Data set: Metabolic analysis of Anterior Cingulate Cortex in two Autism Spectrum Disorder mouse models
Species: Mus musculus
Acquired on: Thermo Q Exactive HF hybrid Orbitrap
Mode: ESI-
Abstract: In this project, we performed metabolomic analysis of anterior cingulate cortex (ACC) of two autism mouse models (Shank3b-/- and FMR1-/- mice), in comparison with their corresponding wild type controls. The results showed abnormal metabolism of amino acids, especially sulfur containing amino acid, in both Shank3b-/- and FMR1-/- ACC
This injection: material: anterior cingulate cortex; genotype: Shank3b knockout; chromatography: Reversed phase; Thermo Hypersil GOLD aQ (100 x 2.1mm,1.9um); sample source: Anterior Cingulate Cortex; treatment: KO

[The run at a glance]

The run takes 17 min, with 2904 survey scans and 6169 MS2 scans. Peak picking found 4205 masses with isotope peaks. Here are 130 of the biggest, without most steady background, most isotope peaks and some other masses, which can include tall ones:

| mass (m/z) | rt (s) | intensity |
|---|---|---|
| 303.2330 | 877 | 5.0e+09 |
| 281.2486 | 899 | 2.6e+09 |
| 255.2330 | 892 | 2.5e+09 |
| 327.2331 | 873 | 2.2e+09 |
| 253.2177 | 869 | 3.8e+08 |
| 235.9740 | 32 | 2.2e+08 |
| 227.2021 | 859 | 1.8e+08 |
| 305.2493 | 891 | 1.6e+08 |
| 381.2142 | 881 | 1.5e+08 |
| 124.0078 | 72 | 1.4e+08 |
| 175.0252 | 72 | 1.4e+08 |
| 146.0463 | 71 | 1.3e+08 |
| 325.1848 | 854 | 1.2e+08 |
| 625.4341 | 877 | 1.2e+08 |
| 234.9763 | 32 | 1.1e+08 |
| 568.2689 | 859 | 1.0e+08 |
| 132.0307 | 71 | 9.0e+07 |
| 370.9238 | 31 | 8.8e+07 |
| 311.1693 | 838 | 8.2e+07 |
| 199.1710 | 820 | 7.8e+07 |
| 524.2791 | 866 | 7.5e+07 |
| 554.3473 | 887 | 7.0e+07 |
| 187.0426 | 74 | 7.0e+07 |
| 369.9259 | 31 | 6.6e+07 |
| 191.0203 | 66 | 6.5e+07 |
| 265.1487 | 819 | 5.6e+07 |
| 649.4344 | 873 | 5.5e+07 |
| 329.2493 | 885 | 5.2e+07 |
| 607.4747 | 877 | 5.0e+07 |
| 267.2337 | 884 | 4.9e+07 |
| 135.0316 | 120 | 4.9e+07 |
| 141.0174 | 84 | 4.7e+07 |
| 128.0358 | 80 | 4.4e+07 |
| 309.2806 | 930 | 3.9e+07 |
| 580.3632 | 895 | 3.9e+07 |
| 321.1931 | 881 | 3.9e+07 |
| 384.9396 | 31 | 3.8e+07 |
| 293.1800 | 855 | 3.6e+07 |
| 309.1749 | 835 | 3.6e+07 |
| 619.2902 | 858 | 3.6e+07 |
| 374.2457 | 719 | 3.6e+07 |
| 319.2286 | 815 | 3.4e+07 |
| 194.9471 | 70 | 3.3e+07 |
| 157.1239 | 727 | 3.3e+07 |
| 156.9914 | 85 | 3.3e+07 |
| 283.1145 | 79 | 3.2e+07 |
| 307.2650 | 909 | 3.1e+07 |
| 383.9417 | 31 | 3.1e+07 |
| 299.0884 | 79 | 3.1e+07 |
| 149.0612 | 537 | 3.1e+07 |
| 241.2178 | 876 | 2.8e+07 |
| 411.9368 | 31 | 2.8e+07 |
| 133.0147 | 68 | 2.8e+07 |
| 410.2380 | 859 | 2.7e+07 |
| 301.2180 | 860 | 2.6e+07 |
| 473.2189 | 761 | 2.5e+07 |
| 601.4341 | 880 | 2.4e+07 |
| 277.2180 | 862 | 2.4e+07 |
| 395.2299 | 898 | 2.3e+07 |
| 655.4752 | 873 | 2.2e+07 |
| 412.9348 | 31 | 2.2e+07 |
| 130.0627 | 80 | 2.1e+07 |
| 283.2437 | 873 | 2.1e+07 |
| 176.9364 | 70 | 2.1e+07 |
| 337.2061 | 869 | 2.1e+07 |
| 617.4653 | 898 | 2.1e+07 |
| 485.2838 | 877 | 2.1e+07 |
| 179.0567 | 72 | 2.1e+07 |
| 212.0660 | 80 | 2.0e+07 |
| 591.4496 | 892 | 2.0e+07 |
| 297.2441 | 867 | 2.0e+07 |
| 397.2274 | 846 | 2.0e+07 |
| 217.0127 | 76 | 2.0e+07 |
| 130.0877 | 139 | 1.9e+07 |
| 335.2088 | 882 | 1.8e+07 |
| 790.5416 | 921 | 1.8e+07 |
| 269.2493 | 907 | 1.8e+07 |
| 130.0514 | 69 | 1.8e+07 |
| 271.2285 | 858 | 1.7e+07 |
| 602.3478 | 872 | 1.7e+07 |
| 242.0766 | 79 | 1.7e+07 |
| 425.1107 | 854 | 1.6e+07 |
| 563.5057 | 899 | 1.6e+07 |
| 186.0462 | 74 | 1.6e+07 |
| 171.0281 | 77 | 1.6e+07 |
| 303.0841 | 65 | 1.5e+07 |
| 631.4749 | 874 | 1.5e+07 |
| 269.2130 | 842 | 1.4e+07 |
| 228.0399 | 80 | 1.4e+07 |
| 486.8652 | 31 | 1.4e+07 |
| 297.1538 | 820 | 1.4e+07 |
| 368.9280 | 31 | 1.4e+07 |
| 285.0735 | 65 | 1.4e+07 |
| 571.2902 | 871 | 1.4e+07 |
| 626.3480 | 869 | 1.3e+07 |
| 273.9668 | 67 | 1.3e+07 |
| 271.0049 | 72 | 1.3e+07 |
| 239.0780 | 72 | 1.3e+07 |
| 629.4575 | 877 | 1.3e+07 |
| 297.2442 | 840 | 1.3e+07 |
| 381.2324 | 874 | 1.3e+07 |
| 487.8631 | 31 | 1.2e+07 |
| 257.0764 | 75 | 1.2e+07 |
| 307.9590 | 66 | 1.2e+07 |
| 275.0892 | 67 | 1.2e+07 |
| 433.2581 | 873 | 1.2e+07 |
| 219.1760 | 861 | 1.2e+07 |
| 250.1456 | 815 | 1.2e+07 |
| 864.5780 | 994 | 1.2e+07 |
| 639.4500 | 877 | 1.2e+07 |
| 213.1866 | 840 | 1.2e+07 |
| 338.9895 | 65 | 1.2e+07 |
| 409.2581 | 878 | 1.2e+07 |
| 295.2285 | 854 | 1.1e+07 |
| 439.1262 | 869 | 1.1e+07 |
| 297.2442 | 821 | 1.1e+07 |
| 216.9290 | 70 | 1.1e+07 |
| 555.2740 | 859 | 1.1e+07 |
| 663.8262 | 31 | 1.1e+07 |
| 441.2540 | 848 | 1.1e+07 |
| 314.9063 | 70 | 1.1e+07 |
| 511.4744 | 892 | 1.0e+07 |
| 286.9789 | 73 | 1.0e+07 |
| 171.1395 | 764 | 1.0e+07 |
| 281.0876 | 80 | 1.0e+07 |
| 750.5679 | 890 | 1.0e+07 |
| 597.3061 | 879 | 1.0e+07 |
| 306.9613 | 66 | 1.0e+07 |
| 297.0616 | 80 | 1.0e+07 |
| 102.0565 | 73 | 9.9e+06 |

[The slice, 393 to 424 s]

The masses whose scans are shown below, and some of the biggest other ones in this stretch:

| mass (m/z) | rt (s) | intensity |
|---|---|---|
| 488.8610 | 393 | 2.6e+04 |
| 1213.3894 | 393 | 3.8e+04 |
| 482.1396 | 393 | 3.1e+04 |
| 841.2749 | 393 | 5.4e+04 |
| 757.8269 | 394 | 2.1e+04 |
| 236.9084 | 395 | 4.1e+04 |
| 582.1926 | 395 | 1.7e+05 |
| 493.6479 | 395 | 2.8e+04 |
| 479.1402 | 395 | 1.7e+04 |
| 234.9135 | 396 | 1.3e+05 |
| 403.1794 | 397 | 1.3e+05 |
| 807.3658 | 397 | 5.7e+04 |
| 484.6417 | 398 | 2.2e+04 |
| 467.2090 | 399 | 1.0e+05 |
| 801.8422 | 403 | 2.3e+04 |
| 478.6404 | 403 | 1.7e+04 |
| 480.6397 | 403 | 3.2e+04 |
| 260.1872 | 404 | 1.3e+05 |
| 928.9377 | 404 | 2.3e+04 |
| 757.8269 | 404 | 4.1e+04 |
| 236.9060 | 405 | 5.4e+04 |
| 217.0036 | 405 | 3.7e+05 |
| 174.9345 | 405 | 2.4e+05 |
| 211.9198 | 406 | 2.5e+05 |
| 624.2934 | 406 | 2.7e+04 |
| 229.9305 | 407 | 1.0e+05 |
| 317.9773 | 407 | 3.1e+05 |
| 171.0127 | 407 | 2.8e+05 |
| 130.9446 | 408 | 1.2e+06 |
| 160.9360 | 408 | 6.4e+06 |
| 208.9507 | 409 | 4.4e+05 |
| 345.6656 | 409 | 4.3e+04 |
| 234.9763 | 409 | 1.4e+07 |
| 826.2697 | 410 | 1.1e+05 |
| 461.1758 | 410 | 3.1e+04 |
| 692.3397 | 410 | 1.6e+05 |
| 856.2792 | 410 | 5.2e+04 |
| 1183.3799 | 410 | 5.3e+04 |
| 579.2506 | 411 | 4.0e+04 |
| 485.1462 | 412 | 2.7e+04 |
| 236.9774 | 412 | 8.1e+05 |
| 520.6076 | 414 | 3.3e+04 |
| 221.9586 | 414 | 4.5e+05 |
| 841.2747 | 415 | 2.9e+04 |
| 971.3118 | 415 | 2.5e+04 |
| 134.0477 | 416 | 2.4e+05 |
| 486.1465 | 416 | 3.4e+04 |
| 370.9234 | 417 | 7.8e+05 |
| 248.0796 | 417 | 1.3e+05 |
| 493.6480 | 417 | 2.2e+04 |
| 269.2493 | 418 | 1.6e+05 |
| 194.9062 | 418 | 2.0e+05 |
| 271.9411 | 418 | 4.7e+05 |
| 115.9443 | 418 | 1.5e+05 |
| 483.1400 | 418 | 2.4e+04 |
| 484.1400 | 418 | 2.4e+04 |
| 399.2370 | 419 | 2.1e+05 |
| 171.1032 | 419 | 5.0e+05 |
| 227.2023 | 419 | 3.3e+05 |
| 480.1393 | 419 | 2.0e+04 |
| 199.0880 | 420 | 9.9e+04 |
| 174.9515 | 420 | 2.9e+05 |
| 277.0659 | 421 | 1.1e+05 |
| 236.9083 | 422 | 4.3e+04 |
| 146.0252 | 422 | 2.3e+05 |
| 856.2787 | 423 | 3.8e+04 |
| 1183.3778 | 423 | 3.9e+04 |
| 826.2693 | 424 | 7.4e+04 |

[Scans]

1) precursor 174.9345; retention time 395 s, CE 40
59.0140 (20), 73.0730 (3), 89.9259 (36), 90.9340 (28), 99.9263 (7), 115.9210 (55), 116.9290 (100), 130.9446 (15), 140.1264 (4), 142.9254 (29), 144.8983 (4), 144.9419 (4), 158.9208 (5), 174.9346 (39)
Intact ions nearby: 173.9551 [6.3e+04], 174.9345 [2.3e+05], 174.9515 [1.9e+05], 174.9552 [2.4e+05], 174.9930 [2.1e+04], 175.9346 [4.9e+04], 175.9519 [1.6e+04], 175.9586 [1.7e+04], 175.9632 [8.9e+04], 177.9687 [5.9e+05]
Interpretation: Likely inorganic or metal-containing ion. Estimated probability 0.80. The spectrum may be mixed.

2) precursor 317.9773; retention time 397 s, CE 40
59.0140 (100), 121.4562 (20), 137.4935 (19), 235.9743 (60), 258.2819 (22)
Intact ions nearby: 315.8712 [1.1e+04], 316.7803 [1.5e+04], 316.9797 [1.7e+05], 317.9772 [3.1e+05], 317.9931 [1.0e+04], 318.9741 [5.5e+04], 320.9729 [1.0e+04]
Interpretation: Probably not a sample metabolite as such: salt cluster ion, C6H11NO8PNaK-. This scan alone may not settle the call. Estimated probability 0.93.

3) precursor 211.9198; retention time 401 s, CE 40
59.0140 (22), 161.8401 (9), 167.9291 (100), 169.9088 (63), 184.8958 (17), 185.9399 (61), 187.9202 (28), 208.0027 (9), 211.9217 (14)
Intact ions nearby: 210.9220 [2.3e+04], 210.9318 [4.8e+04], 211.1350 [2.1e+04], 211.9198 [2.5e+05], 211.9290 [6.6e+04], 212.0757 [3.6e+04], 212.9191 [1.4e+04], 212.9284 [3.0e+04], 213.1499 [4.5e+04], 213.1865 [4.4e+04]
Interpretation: Likely inorganic or metal-containing ion. Estimated probability 0.80.

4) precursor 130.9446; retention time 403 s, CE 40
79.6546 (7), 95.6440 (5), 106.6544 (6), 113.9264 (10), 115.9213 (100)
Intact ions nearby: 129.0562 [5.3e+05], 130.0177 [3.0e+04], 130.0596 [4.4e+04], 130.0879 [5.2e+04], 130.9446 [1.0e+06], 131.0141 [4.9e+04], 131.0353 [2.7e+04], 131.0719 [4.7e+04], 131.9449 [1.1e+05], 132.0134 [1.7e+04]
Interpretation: Likely inorganic or metal-containing ion. Estimated probability 0.80.

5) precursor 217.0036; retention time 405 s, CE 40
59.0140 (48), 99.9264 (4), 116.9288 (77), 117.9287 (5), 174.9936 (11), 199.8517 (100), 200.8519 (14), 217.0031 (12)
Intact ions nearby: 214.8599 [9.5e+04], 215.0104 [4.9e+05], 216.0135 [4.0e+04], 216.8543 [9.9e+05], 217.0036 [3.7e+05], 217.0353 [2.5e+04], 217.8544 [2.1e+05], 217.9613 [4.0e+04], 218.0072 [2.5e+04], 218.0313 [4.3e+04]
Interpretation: Unassigned. The spectrum may be mixed.

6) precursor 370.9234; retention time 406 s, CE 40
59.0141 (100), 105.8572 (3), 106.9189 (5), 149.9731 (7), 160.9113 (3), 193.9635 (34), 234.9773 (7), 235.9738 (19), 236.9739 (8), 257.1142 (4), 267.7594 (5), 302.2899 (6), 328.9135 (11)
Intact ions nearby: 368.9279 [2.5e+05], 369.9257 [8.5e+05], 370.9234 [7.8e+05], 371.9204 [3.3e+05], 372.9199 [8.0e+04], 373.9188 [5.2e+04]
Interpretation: Likely inorganic or metal-containing ion. Estimated probability 0.80.

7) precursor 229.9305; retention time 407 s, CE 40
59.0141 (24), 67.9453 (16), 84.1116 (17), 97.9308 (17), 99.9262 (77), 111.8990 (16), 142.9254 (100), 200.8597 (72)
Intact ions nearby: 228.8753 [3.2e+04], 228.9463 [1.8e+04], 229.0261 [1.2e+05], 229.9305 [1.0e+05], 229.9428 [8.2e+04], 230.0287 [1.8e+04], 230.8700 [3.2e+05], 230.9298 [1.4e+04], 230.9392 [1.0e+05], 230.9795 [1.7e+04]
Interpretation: Likely inorganic or metal-containing ion. Estimated probability 0.80. The spectrum may be mixed.

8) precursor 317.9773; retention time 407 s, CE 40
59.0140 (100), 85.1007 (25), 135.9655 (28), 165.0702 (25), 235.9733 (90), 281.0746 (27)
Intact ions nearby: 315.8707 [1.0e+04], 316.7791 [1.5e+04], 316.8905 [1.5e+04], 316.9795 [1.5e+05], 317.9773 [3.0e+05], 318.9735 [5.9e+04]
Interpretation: Probably not a sample metabolite as such: salt cluster ion, C6H11NO8PNaK-. This scan alone may not settle the call. Estimated probability 0.93.

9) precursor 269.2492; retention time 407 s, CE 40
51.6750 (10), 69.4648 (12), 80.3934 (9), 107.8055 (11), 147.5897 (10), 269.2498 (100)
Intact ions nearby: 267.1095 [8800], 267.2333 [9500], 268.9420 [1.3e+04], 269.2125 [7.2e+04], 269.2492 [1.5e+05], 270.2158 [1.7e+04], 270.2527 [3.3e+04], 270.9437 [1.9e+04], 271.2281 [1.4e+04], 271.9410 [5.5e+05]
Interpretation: Tentative composition C17H33O2-. This scan alone may not settle the call.

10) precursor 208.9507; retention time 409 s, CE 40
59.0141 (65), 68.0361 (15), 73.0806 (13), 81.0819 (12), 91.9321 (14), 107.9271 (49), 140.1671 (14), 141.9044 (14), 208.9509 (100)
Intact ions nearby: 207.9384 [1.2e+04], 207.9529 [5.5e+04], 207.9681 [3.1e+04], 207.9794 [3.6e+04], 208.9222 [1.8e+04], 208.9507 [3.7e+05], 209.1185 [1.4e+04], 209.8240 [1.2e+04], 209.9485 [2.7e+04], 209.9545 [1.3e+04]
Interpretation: Likely inorganic or metal-containing ion. Estimated probability 0.80.

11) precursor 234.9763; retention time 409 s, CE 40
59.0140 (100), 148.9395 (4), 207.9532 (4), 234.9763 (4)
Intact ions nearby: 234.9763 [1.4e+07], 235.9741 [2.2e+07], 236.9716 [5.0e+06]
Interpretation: Ranked ion formulas (unconfirmed): C6H4ClN2O6- 0.10.

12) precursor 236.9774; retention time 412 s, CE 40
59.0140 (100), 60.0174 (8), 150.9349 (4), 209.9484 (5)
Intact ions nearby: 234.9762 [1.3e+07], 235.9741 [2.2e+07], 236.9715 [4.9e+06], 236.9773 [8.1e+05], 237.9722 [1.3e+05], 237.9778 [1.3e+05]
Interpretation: Ranked ion formulas (unconfirmed): C7H10BrO4- 0.15. The spectrum may be mixed.

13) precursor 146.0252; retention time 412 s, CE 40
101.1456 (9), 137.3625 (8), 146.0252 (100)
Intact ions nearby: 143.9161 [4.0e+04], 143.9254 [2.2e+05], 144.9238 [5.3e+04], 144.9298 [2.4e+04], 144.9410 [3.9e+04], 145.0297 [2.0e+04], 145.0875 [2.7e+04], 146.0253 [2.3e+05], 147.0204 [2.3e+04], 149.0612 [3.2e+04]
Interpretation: Tentative composition C8H4NO2-. This scan alone may not settle the call.

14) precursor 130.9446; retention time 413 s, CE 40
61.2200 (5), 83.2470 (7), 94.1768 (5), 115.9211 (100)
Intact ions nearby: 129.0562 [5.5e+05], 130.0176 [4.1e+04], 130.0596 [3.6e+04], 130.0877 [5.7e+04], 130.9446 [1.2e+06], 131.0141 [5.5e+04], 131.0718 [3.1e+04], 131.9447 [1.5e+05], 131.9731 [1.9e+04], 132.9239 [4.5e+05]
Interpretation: Likely inorganic or metal-containing ion. This scan alone may not settle the call. Estimated probability 0.78.

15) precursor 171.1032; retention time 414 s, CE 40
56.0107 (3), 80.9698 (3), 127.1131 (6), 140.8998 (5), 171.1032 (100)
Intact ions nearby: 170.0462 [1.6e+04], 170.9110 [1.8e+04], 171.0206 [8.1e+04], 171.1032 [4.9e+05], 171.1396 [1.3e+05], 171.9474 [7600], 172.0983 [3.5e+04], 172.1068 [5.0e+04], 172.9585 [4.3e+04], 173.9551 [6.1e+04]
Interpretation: Ion formula C9H15O3-; adduct and structure open.

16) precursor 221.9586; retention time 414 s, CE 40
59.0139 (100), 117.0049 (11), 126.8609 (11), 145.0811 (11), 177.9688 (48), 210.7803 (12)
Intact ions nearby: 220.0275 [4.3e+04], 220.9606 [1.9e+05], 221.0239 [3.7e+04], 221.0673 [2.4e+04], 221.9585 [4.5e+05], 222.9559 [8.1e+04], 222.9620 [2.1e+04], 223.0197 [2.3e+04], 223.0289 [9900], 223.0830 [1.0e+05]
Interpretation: Neutral losses: CO2 to 177.9688.

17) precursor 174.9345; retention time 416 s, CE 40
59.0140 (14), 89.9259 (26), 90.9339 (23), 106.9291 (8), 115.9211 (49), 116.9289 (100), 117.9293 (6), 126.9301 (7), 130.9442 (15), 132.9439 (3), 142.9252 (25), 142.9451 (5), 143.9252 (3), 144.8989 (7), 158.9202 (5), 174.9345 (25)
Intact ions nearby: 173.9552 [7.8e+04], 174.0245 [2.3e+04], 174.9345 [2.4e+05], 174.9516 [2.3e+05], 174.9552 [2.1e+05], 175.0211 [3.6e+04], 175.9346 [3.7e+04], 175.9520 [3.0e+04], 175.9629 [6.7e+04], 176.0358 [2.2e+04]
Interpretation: Likely inorganic or metal-containing ion. Estimated probability 0.80. The spectrum may be mixed.

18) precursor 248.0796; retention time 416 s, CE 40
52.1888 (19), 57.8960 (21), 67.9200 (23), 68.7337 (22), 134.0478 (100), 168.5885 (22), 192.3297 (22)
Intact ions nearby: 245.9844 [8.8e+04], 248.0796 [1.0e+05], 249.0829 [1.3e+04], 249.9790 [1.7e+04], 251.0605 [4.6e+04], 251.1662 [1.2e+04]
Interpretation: Likely formula C10H11N5O3 ([M-H]-, ion C10H10N5O3-). Some main peaks are unassigned, so the spectrum may be mixed.

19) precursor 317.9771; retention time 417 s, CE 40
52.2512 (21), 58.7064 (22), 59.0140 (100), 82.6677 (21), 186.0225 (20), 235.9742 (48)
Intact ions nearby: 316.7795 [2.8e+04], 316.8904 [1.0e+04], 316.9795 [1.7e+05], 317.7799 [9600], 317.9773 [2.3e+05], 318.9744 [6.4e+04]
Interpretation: Probably not a sample metabolite as such: salt cluster ion, C6H11NO8PNaK-. This scan alone may not settle the call. Estimated probability 0.82.

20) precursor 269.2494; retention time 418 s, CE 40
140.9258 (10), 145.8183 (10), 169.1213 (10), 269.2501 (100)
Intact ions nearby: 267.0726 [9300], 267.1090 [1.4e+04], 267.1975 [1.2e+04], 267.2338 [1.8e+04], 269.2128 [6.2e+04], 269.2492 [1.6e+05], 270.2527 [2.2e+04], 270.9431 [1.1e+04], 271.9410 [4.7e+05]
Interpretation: Tentative composition C17H33O2-.

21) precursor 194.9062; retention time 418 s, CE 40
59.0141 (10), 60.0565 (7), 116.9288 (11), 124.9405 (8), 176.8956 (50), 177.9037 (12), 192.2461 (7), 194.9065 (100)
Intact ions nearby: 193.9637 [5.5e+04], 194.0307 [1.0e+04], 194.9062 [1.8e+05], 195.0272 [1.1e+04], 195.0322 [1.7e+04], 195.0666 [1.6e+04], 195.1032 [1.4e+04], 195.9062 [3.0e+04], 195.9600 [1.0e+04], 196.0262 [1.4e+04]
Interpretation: Likely inorganic or metal-containing ion. Estimated probability 0.80.

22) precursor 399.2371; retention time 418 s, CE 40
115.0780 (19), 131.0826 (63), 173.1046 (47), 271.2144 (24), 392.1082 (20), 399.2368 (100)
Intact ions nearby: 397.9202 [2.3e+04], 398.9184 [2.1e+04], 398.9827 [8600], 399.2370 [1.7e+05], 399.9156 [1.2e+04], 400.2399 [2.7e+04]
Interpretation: Likely formula C17H32N6O5 ([M-H]-, ion C17H31N6O5-). This scan alone may not settle the call. Estimated probability 0.90.
Annotated peaks: 399.2368 C17H31N6O5- precursor; 271.2144 C13H27N4O2-; 173.1046 C6H13N4O2-; 131.0826 C5H11N2O2-

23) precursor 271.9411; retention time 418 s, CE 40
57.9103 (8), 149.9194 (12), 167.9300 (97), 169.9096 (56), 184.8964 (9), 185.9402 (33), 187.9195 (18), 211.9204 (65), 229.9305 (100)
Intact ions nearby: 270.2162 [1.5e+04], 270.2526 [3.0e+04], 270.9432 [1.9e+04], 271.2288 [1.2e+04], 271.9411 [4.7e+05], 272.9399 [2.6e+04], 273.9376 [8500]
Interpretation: Likely inorganic or metal-containing ion. Estimated probability 0.80.

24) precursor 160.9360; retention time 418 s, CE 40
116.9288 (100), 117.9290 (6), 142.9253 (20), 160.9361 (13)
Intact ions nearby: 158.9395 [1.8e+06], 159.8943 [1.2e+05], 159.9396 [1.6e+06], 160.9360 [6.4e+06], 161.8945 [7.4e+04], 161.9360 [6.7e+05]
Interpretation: Likely inorganic or metal-containing ion. Estimated probability 0.80.

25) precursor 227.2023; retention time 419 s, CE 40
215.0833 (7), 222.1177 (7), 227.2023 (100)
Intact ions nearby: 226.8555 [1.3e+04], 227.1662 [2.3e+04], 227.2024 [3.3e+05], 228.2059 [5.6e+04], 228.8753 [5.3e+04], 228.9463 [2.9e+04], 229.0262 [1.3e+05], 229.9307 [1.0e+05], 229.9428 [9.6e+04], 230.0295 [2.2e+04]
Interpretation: Tentative composition C14H27O2-. This scan alone may not settle the call.

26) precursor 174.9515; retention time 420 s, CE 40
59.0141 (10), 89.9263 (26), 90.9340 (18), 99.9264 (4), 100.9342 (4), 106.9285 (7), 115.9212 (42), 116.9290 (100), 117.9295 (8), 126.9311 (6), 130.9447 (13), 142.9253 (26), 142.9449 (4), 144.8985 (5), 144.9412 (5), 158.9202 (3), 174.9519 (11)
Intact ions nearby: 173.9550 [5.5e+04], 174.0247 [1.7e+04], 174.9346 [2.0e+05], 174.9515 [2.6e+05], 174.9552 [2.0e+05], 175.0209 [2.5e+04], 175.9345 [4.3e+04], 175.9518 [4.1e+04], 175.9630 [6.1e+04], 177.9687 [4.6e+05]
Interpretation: Likely inorganic or metal-containing ion. Estimated probability 0.80. The spectrum may be mixed.

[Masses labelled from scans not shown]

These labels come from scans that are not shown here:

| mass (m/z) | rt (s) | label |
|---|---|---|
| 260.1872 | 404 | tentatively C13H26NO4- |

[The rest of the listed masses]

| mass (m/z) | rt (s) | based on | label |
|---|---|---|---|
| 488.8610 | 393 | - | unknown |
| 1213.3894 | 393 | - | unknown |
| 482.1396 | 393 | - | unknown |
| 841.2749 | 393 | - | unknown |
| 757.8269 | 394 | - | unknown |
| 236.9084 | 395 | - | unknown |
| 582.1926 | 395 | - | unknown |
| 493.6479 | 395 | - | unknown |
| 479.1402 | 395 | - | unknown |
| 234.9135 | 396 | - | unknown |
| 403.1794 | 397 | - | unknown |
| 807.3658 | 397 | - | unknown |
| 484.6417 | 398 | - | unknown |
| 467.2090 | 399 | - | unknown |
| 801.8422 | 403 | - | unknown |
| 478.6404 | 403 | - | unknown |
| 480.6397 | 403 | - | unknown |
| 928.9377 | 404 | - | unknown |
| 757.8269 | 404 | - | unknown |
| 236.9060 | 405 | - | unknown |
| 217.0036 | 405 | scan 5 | unknown |
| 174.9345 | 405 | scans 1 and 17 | probably an inorganic or metal-containing ion |
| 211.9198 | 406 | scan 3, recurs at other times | probably an inorganic or metal-containing ion (perhaps background, or a peak's tail) |
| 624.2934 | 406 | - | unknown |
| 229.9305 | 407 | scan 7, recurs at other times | probably an inorganic or metal-containing ion (perhaps background, or a peak's tail) |
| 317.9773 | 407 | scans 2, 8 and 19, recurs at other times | probably a salt cluster ion (perhaps background, or a peak's tail) |
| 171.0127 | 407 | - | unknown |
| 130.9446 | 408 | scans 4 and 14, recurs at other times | probably an inorganic or metal-containing ion (perhaps background, or a peak's tail) |
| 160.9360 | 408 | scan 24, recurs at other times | probably an inorganic or metal-containing ion (perhaps background, or a peak's tail) |
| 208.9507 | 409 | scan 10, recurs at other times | probably an inorganic or metal-containing ion (perhaps background, or a peak's tail) |
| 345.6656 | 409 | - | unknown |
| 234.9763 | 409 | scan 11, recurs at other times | unknown (perhaps background, or a peak's tail) |
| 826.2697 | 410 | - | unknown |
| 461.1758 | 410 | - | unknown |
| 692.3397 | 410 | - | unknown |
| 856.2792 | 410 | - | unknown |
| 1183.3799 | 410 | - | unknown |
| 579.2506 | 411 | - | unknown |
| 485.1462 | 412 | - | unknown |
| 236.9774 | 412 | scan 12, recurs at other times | unknown (perhaps background, or a peak's tail) |
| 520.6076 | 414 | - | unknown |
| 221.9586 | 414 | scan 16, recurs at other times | unknown (perhaps background, or a peak's tail) |
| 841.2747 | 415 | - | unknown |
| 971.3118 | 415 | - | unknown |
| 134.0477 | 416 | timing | probably an in-source fragment of the molecule that gives 248.0796 (C10H11N5O3) |
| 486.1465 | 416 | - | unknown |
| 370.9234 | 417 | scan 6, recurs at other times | probably an inorganic or metal-containing ion (perhaps background, or a peak's tail) |
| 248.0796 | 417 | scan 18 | probably C10H11N5O3 [M-H]- (the spectrum may be mixed) |
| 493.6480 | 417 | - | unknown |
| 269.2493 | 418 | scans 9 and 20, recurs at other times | tentatively C17H33O2- (perhaps background, or a peak's tail) |
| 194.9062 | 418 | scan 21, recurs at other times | probably an inorganic or metal-containing ion (perhaps background, or a peak's tail) |
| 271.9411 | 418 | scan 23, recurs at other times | probably an inorganic or metal-containing ion (perhaps background, or a peak's tail) |
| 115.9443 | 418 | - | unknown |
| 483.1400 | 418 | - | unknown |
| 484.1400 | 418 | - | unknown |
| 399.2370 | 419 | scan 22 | probably C17H32N6O5 [M-H]- |
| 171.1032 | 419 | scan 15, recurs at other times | probably C9H15O3- (perhaps background, or a peak's tail) |
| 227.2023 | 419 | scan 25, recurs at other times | tentatively C14H27O2- (perhaps background, or a peak's tail) |
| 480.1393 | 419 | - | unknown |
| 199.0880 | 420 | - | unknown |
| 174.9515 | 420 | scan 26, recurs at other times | probably an inorganic or metal-containing ion (perhaps background, or a peak's tail) |
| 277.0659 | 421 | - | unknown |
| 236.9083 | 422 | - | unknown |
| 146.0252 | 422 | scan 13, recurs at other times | tentatively C8H4NO2- (perhaps background, or a peak's tail) |
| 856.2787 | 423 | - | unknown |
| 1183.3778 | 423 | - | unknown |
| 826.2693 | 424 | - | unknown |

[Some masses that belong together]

- At 417 s, 2 masses probably come from one molecule, C10H11N5O3: 248.0796 [M-H]- and 134.0477 fragment.